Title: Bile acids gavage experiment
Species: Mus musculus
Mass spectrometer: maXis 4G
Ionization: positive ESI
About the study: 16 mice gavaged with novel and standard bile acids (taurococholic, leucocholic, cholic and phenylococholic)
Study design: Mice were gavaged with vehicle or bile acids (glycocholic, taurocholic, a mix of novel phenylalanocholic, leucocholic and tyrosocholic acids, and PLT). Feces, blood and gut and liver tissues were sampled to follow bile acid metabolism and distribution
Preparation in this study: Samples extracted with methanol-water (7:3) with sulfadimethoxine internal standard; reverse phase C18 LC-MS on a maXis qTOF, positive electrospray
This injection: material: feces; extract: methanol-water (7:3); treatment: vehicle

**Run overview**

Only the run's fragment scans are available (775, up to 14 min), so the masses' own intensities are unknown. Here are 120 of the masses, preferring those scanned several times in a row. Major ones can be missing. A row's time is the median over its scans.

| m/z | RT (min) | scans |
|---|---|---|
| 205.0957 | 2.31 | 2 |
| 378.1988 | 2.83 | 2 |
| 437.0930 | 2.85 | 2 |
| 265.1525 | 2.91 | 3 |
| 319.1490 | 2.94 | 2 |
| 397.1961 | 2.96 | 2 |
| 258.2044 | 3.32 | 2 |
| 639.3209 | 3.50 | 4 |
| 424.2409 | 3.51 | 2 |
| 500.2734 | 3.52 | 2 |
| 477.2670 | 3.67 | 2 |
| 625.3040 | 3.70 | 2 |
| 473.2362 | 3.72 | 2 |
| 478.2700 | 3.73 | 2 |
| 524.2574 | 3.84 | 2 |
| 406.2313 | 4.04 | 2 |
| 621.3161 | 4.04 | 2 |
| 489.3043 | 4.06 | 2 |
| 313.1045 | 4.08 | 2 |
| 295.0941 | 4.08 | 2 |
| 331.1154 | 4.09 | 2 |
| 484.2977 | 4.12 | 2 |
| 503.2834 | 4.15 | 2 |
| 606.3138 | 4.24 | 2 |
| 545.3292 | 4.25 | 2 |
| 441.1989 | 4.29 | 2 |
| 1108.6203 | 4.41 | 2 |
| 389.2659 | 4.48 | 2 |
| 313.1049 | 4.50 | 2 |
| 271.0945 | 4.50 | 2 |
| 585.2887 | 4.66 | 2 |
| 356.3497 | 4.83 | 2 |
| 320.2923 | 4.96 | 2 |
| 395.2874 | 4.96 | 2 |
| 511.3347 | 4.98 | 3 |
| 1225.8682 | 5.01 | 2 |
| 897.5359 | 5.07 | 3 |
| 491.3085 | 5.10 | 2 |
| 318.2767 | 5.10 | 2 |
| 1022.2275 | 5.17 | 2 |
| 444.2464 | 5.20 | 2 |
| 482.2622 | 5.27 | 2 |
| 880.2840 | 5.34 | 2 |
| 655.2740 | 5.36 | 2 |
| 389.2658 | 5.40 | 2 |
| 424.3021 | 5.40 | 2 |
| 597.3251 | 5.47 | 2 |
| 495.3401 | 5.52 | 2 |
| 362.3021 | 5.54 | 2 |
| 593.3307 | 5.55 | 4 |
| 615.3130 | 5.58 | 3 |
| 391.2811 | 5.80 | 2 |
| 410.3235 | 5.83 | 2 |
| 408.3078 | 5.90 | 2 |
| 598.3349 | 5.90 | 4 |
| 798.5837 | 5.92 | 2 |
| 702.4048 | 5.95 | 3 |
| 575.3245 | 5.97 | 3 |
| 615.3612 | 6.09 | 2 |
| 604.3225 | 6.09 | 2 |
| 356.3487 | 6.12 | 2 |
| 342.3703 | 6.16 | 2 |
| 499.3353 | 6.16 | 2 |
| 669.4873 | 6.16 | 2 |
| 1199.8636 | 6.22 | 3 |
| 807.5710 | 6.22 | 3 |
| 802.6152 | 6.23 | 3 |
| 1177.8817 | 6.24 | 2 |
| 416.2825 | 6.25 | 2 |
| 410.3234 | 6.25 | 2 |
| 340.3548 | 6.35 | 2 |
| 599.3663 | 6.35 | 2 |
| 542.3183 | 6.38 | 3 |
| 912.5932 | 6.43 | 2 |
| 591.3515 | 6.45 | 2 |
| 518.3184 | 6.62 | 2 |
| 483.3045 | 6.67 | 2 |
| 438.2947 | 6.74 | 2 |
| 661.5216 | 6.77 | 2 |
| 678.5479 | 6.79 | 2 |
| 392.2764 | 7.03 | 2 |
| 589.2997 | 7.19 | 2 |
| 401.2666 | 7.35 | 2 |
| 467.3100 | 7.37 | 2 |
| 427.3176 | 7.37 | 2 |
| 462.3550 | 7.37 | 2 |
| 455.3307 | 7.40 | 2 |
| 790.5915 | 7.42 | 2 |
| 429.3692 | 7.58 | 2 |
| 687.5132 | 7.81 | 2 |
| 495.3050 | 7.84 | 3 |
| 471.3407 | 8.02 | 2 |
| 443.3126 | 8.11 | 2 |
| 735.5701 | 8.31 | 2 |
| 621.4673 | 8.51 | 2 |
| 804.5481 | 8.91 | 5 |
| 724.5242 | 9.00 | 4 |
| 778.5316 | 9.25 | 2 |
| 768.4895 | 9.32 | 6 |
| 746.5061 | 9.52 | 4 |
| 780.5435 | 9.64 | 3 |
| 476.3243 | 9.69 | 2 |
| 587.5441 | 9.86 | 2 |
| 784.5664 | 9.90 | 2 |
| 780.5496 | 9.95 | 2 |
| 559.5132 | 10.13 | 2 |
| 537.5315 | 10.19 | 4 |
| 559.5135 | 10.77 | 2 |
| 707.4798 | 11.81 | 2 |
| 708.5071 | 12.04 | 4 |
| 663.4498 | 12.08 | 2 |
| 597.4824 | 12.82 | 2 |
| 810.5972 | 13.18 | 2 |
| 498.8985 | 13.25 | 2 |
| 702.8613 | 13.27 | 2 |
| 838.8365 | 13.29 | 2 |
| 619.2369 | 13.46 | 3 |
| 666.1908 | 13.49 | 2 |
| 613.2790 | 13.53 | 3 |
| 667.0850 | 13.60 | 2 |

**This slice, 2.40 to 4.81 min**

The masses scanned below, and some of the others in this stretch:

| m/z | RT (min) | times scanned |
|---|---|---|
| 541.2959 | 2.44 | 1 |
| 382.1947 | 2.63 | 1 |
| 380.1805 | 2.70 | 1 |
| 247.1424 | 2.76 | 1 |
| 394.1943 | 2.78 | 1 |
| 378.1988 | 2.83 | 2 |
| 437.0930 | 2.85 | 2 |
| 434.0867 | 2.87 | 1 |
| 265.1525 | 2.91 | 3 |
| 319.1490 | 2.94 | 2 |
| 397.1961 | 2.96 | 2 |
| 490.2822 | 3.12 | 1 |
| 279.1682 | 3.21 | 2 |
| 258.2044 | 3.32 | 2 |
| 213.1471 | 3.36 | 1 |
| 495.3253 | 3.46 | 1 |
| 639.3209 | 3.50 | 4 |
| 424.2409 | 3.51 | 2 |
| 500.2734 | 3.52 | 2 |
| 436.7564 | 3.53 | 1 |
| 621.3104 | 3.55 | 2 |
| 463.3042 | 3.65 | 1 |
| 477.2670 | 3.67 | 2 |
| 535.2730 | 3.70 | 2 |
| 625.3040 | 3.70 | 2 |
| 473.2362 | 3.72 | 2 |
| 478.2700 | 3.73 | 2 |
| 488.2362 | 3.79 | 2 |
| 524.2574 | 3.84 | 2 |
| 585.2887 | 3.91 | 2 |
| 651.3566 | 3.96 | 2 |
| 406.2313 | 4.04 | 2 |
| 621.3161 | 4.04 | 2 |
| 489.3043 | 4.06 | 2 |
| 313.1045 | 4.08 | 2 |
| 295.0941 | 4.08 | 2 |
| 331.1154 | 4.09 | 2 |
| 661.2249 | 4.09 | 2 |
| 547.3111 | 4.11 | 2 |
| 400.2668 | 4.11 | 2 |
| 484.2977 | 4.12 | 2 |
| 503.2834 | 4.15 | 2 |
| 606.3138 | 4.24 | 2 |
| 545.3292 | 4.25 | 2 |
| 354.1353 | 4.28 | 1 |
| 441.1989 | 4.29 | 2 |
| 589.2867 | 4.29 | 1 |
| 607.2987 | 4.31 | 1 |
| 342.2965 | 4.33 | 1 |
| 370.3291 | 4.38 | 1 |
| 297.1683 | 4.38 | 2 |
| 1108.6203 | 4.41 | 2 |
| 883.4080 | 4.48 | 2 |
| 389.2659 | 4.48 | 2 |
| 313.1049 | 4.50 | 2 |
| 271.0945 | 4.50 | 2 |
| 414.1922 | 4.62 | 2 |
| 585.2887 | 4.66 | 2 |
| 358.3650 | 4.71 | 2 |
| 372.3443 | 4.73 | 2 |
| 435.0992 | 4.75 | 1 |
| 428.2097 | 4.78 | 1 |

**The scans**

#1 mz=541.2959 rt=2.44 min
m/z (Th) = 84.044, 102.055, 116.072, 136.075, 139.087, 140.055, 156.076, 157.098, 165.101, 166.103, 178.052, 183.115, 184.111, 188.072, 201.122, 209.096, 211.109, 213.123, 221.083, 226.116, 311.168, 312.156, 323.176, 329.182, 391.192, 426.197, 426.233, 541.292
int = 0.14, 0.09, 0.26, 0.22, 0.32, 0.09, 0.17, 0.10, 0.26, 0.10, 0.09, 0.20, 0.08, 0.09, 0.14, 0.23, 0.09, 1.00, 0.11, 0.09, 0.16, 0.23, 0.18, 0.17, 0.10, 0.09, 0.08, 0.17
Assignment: Fragments with one fitting formula: 102.055 C4H8NO2+, 84.044 C4H6NO+.

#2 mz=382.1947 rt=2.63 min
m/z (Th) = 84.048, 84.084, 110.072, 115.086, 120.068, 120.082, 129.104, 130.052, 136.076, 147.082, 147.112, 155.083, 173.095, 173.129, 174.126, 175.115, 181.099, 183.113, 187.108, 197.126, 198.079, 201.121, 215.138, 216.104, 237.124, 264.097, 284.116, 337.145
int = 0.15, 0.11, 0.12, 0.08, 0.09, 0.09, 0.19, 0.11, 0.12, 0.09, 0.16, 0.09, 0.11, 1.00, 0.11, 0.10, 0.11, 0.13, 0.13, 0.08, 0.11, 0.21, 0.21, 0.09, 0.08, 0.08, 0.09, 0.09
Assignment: Fragments with one fitting formula: 147.112 C6H15N2O2+, 115.086 C5H11N2O+.

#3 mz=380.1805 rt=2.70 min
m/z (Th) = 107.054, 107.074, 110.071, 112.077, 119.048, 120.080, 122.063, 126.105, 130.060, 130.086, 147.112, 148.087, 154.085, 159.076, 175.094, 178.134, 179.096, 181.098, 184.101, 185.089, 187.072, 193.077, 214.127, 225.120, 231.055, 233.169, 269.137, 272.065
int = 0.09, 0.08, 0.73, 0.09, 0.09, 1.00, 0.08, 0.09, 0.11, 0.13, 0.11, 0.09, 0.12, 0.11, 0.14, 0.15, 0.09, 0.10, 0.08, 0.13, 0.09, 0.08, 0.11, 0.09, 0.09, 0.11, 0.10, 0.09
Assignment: Fragments with one fitting formula: 147.112 C6H15N2O2+, 120.080 C8H10N+. Often a marker: 120.080 (phenylalanine immonium); isomers are possible.

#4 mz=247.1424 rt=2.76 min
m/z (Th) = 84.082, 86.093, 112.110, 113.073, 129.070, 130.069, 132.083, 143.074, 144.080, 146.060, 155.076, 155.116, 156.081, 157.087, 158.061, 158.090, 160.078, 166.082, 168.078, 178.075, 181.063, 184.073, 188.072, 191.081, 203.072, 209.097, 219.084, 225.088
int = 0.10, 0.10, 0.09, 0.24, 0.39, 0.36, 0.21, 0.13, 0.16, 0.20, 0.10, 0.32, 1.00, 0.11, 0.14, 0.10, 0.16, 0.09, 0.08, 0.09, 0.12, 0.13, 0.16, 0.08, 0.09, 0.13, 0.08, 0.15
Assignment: Ion formula probably C14H19N2O2+. Some main peaks are unassigned, so the spectrum may be mixed.

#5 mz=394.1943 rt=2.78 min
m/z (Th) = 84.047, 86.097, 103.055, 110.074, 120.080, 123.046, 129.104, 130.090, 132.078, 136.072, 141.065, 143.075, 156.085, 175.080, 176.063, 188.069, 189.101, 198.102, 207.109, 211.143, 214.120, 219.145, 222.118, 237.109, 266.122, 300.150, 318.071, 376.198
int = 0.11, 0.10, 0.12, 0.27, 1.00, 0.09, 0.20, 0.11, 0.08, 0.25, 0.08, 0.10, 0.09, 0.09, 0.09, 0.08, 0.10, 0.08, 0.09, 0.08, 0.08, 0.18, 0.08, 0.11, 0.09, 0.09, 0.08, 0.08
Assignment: Fragments with one fitting formula: 120.080 C8H10N+, 103.055 C8H7+, 86.097 C5H12N+. Often a marker: 120.080 (phenylalanine immonium); isomers are possible.

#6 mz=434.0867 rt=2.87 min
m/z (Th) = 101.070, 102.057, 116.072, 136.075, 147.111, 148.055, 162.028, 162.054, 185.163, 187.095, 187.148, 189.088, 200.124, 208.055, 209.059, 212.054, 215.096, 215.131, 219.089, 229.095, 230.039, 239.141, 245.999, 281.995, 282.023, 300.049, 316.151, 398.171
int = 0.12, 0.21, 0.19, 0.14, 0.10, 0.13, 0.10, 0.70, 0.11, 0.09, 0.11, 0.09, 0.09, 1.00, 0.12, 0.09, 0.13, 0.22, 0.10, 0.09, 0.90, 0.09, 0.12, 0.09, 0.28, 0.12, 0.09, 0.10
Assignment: Fragments with one fitting formula: 101.070 C4H9N2O+.

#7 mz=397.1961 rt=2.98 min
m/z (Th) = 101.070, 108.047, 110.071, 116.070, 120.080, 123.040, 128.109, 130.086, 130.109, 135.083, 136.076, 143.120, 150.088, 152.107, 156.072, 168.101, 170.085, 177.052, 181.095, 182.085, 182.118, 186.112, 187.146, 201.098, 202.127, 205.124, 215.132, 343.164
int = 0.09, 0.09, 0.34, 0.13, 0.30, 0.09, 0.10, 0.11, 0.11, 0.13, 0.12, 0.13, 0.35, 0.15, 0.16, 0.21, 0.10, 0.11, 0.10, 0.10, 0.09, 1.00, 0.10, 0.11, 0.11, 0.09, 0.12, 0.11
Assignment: Fragments with one fitting formula: 136.076 C8H10NO+, 116.070 C5H10NO2+, 110.071 C5H8N3+, 101.070 C4H9N2O+. Often a marker: 110.071 (histidine immonium); isomers are possible.

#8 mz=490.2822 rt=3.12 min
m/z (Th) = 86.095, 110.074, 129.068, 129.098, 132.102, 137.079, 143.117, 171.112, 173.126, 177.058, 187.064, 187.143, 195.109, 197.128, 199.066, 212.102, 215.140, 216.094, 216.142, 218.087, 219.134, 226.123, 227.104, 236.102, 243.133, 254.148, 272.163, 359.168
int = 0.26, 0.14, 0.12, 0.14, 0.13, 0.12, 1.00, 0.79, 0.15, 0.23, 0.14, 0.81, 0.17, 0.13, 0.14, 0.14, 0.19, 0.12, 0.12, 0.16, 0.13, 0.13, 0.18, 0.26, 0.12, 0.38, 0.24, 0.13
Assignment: Not annotated.

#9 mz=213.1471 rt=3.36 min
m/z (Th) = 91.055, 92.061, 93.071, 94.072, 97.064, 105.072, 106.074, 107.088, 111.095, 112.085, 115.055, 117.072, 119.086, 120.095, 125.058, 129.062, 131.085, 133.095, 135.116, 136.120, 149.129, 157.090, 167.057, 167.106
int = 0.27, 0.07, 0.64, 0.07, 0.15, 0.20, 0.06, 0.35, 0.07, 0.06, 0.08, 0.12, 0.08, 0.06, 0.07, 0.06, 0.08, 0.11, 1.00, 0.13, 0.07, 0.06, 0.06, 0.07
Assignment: Ion formula probably C12H21O3+. This spectrum alone may not be enough to confirm it. Confidence 0.57.
Candidates for C12H20O3 [M+H]+, with the chance of each: Dihydrojasmonic Acid, CCCCCC1C(=O)CCC1CC(=O)O 0.10; other 0.90
Fragment ions: 167.106: C10H15O2+ loss of C2H6O; 135.116: C10H15+ loss of C2H6O3; 131.085: C10H11+; 119.086: C9H11+; 115.055: C9H7+; 97.064: C6H9O+; 93.071: C7H9+; 91.055: C7H7+

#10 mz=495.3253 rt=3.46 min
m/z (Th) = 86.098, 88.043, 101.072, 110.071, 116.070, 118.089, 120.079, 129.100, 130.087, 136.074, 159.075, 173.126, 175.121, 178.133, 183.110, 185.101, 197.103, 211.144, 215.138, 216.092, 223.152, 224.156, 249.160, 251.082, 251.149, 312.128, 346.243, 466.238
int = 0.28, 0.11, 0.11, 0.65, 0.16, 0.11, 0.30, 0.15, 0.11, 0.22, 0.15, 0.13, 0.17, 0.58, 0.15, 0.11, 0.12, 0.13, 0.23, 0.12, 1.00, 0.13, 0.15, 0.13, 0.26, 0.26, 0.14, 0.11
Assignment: Fragments with one fitting formula: 130.087 C6H12NO2+, 116.070 C5H10NO2+, 110.071 C5H8N3+, 101.072 C4H9N2O+. Often a marker: 110.071 (histidine immonium); isomers are possible.

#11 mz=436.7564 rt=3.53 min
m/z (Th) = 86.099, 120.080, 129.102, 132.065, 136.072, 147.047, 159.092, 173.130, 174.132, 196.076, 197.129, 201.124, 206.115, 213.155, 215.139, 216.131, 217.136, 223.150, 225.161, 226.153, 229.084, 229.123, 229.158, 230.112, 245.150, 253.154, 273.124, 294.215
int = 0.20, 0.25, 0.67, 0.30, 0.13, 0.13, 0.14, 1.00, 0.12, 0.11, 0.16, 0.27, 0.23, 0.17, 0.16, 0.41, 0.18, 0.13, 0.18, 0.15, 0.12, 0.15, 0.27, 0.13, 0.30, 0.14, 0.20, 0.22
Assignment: Fragments with one fitting formula: 159.092 C10H11N2+, 132.065 C5H10NO3+, 120.080 C8H10N+. Often a marker: 120.080 (phenylalanine immonium); isomers are possible.

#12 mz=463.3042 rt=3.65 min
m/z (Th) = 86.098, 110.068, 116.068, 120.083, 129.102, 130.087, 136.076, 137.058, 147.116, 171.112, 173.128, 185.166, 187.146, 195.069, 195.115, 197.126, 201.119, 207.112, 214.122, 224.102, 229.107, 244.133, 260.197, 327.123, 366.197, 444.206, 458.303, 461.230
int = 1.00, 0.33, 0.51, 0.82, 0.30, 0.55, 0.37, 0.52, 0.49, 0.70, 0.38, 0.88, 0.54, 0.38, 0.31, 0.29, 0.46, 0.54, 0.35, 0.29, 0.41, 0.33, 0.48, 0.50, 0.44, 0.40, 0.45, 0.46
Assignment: Fragments with one fitting formula: 136.076 C8H10NO+, 130.087 C6H12NO2+. Often a marker: 136.076 (tyrosine immonium); isomers are possible.

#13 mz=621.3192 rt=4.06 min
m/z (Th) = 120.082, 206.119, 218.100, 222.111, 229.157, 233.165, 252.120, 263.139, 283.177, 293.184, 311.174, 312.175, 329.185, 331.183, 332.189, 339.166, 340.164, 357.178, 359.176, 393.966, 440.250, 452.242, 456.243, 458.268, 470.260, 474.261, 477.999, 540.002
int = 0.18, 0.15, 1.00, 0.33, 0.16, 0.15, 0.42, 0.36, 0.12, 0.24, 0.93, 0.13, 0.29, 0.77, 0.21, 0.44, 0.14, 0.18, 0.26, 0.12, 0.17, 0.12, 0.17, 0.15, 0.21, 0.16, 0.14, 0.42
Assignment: Unknown.

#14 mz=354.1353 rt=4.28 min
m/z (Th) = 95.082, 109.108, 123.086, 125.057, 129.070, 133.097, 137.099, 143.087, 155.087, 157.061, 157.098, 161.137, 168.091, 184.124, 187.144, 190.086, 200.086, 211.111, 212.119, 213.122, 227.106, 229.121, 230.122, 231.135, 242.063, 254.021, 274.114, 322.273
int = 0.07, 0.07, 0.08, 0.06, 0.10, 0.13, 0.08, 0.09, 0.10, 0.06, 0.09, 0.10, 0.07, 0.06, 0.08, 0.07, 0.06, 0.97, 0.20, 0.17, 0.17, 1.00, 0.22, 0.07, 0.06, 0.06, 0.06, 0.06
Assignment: Ion formula probably C17H24NO5S+.

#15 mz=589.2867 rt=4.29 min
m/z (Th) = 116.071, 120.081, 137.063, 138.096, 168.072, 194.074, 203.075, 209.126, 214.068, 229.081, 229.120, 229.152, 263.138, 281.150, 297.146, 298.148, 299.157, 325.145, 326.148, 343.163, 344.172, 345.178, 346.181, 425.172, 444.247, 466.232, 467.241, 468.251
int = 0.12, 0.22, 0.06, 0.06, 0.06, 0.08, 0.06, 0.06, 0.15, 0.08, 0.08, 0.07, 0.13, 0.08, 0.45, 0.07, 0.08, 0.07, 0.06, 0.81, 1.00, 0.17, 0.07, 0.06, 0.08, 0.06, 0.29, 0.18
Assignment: Fragments with one fitting formula: 120.081 C8H10N+, 116.071 C5H10NO2+. Often a marker: 120.081 (phenylalanine immonium); isomers are possible.

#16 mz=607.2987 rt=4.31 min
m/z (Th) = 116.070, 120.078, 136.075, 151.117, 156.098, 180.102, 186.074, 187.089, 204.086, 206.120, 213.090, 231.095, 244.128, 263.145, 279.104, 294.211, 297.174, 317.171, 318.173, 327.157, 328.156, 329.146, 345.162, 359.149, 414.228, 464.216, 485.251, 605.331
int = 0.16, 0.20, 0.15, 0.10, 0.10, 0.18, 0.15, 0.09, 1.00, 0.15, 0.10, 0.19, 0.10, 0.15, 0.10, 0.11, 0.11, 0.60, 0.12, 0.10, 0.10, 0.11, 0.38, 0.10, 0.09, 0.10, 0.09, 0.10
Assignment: Fragments with one fitting formula: 116.070 C5H10NO2+.

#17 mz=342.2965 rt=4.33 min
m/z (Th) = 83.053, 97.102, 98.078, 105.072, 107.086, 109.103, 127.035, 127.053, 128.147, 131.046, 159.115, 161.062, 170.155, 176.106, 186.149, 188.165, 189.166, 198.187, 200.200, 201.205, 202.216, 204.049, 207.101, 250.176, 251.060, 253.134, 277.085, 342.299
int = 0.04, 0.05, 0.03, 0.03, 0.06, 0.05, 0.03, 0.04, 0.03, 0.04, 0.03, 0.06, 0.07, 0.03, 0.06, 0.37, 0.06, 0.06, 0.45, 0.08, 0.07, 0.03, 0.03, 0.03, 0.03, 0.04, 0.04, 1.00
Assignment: Ion formula probably C20H40NO3+. A better scan would help confirm this. Confidence 0.73.
Fragment ions: 342.299: C20H40NO3+ (precursor); 202.216: C12H28NO+; 200.200: C12H26NO+; 188.165: C10H22NO2+; 186.149: C10H20NO2+; 107.086: C8H11+; 97.102: C7H13+

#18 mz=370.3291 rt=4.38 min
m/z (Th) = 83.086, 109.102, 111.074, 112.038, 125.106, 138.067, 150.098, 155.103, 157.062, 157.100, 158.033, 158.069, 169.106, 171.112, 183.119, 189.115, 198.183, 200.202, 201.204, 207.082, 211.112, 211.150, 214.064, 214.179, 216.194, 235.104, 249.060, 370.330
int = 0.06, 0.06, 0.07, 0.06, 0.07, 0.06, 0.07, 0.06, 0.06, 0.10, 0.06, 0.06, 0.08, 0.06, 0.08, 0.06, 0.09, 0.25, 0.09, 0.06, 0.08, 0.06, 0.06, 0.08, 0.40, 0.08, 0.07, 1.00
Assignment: Fragments with one fitting formula: 109.102 C8H13+, 83.086 C6H11+.

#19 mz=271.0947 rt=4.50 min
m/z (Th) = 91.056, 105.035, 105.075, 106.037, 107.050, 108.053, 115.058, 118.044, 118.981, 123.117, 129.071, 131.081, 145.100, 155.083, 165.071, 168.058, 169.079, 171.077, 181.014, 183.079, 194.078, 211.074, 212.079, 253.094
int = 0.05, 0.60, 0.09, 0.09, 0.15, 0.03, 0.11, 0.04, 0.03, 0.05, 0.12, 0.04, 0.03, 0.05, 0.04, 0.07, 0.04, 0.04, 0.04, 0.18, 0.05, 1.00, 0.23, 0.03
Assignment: The ion is C16H15O4+. A better scan would help confirm this.

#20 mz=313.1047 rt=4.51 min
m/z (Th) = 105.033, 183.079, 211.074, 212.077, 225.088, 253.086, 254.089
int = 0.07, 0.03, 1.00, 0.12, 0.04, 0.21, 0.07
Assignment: Ion formula probably C18H17O5+. A better scan would help confirm this.

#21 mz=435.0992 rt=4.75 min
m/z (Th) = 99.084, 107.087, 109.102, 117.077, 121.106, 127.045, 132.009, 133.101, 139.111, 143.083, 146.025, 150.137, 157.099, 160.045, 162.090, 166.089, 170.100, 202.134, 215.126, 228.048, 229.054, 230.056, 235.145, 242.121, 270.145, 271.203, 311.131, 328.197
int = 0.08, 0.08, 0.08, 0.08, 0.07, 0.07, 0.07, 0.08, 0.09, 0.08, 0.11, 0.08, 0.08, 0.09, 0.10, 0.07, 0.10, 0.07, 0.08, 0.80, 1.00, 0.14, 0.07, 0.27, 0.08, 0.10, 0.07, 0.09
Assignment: Fragments with one fitting formula: 133.101 C10H13+, 109.102 C8H13+, 107.087 C8H11+.

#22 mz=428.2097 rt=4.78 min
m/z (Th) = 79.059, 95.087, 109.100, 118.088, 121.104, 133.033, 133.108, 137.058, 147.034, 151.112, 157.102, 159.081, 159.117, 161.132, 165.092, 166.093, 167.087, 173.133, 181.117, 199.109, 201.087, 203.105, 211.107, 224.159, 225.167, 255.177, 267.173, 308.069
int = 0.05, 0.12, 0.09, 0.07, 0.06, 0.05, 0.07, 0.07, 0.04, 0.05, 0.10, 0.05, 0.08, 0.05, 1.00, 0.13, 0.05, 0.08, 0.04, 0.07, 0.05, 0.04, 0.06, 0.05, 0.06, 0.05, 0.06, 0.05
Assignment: Ion formula probably C21H34NO6S+. A better scan would help confirm this.

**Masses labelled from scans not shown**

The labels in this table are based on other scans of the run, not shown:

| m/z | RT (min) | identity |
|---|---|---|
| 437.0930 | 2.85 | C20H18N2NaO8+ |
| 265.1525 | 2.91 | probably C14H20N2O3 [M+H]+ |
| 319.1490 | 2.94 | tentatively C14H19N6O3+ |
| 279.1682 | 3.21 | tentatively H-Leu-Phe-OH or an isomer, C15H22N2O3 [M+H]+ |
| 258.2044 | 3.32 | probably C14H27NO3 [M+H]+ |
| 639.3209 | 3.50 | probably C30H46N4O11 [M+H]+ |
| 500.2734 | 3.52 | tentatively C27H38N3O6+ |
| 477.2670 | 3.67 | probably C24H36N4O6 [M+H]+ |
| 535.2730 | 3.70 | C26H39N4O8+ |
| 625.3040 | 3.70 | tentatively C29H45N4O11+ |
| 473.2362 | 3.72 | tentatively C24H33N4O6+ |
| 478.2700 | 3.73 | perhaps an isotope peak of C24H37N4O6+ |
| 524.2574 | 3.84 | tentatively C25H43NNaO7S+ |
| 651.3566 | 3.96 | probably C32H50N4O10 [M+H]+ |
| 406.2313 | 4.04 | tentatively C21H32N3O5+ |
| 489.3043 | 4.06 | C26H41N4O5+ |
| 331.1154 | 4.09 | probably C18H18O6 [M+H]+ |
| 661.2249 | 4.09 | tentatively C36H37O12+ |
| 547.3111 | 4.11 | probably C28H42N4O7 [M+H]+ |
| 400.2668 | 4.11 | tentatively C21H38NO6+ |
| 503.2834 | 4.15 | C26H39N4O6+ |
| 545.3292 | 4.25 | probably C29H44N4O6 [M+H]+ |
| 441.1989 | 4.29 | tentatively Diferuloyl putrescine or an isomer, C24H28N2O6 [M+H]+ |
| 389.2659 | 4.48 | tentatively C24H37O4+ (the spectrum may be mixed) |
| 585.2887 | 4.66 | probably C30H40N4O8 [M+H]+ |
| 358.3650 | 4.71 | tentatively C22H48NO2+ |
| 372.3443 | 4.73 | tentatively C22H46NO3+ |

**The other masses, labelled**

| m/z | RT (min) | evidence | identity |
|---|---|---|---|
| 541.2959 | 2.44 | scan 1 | unknown |
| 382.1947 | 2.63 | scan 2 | unknown |
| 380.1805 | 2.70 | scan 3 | unknown |
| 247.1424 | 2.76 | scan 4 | tentatively C14H19N2O2+ (the spectrum may be mixed) |
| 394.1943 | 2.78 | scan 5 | unknown |
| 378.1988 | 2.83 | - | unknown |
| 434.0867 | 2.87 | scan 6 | unknown |
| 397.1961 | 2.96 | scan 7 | unknown |
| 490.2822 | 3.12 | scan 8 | unknown |
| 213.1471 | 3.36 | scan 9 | tentatively C12H21O3+ |
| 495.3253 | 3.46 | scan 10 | unknown |
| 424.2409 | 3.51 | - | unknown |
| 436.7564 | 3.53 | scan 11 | unknown |
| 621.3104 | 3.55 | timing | probably [M+H-H2O]+ of the molecule that gives 639.3209 (C30H46N4O11) |
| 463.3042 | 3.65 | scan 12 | unknown |
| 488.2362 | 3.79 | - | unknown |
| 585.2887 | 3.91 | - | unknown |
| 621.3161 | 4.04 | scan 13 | unknown |
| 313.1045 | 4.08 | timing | probably [M+H-H2O]+ of the molecule that gives 331.1154 (C18H18O6) |
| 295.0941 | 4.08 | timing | probably [M+H-2H2O]+ of the molecule that gives 331.1154 (C18H18O6) |
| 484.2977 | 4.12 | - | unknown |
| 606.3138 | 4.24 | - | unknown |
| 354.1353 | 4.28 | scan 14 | tentatively C17H24NO5S+ |
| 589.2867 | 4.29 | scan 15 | unknown |
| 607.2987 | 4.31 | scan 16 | unknown |
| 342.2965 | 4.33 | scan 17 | tentatively C20H40NO3+ |
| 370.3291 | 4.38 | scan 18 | unknown |
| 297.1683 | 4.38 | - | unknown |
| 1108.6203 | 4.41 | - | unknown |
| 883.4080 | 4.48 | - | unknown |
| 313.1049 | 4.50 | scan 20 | tentatively C18H17O5+ |
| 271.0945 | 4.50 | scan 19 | probably C16H15O4+ |
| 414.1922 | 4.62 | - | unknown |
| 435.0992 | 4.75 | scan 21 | unknown |
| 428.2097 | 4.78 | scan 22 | tentatively C21H34NO6S+ |

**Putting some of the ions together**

- At 3.50 min, 2 masses probably come from one molecule, C30H46N4O11: 639.3209 [M+H]+ and 621.3104 [M+H-H2O]+.
- At 4.09 min, 3 masses probably come from one molecule, C18H18O6: 331.1154 [M+H]+, 313.1045 [M+H-H2O]+ and 295.0941 [M+H-2H2O]+.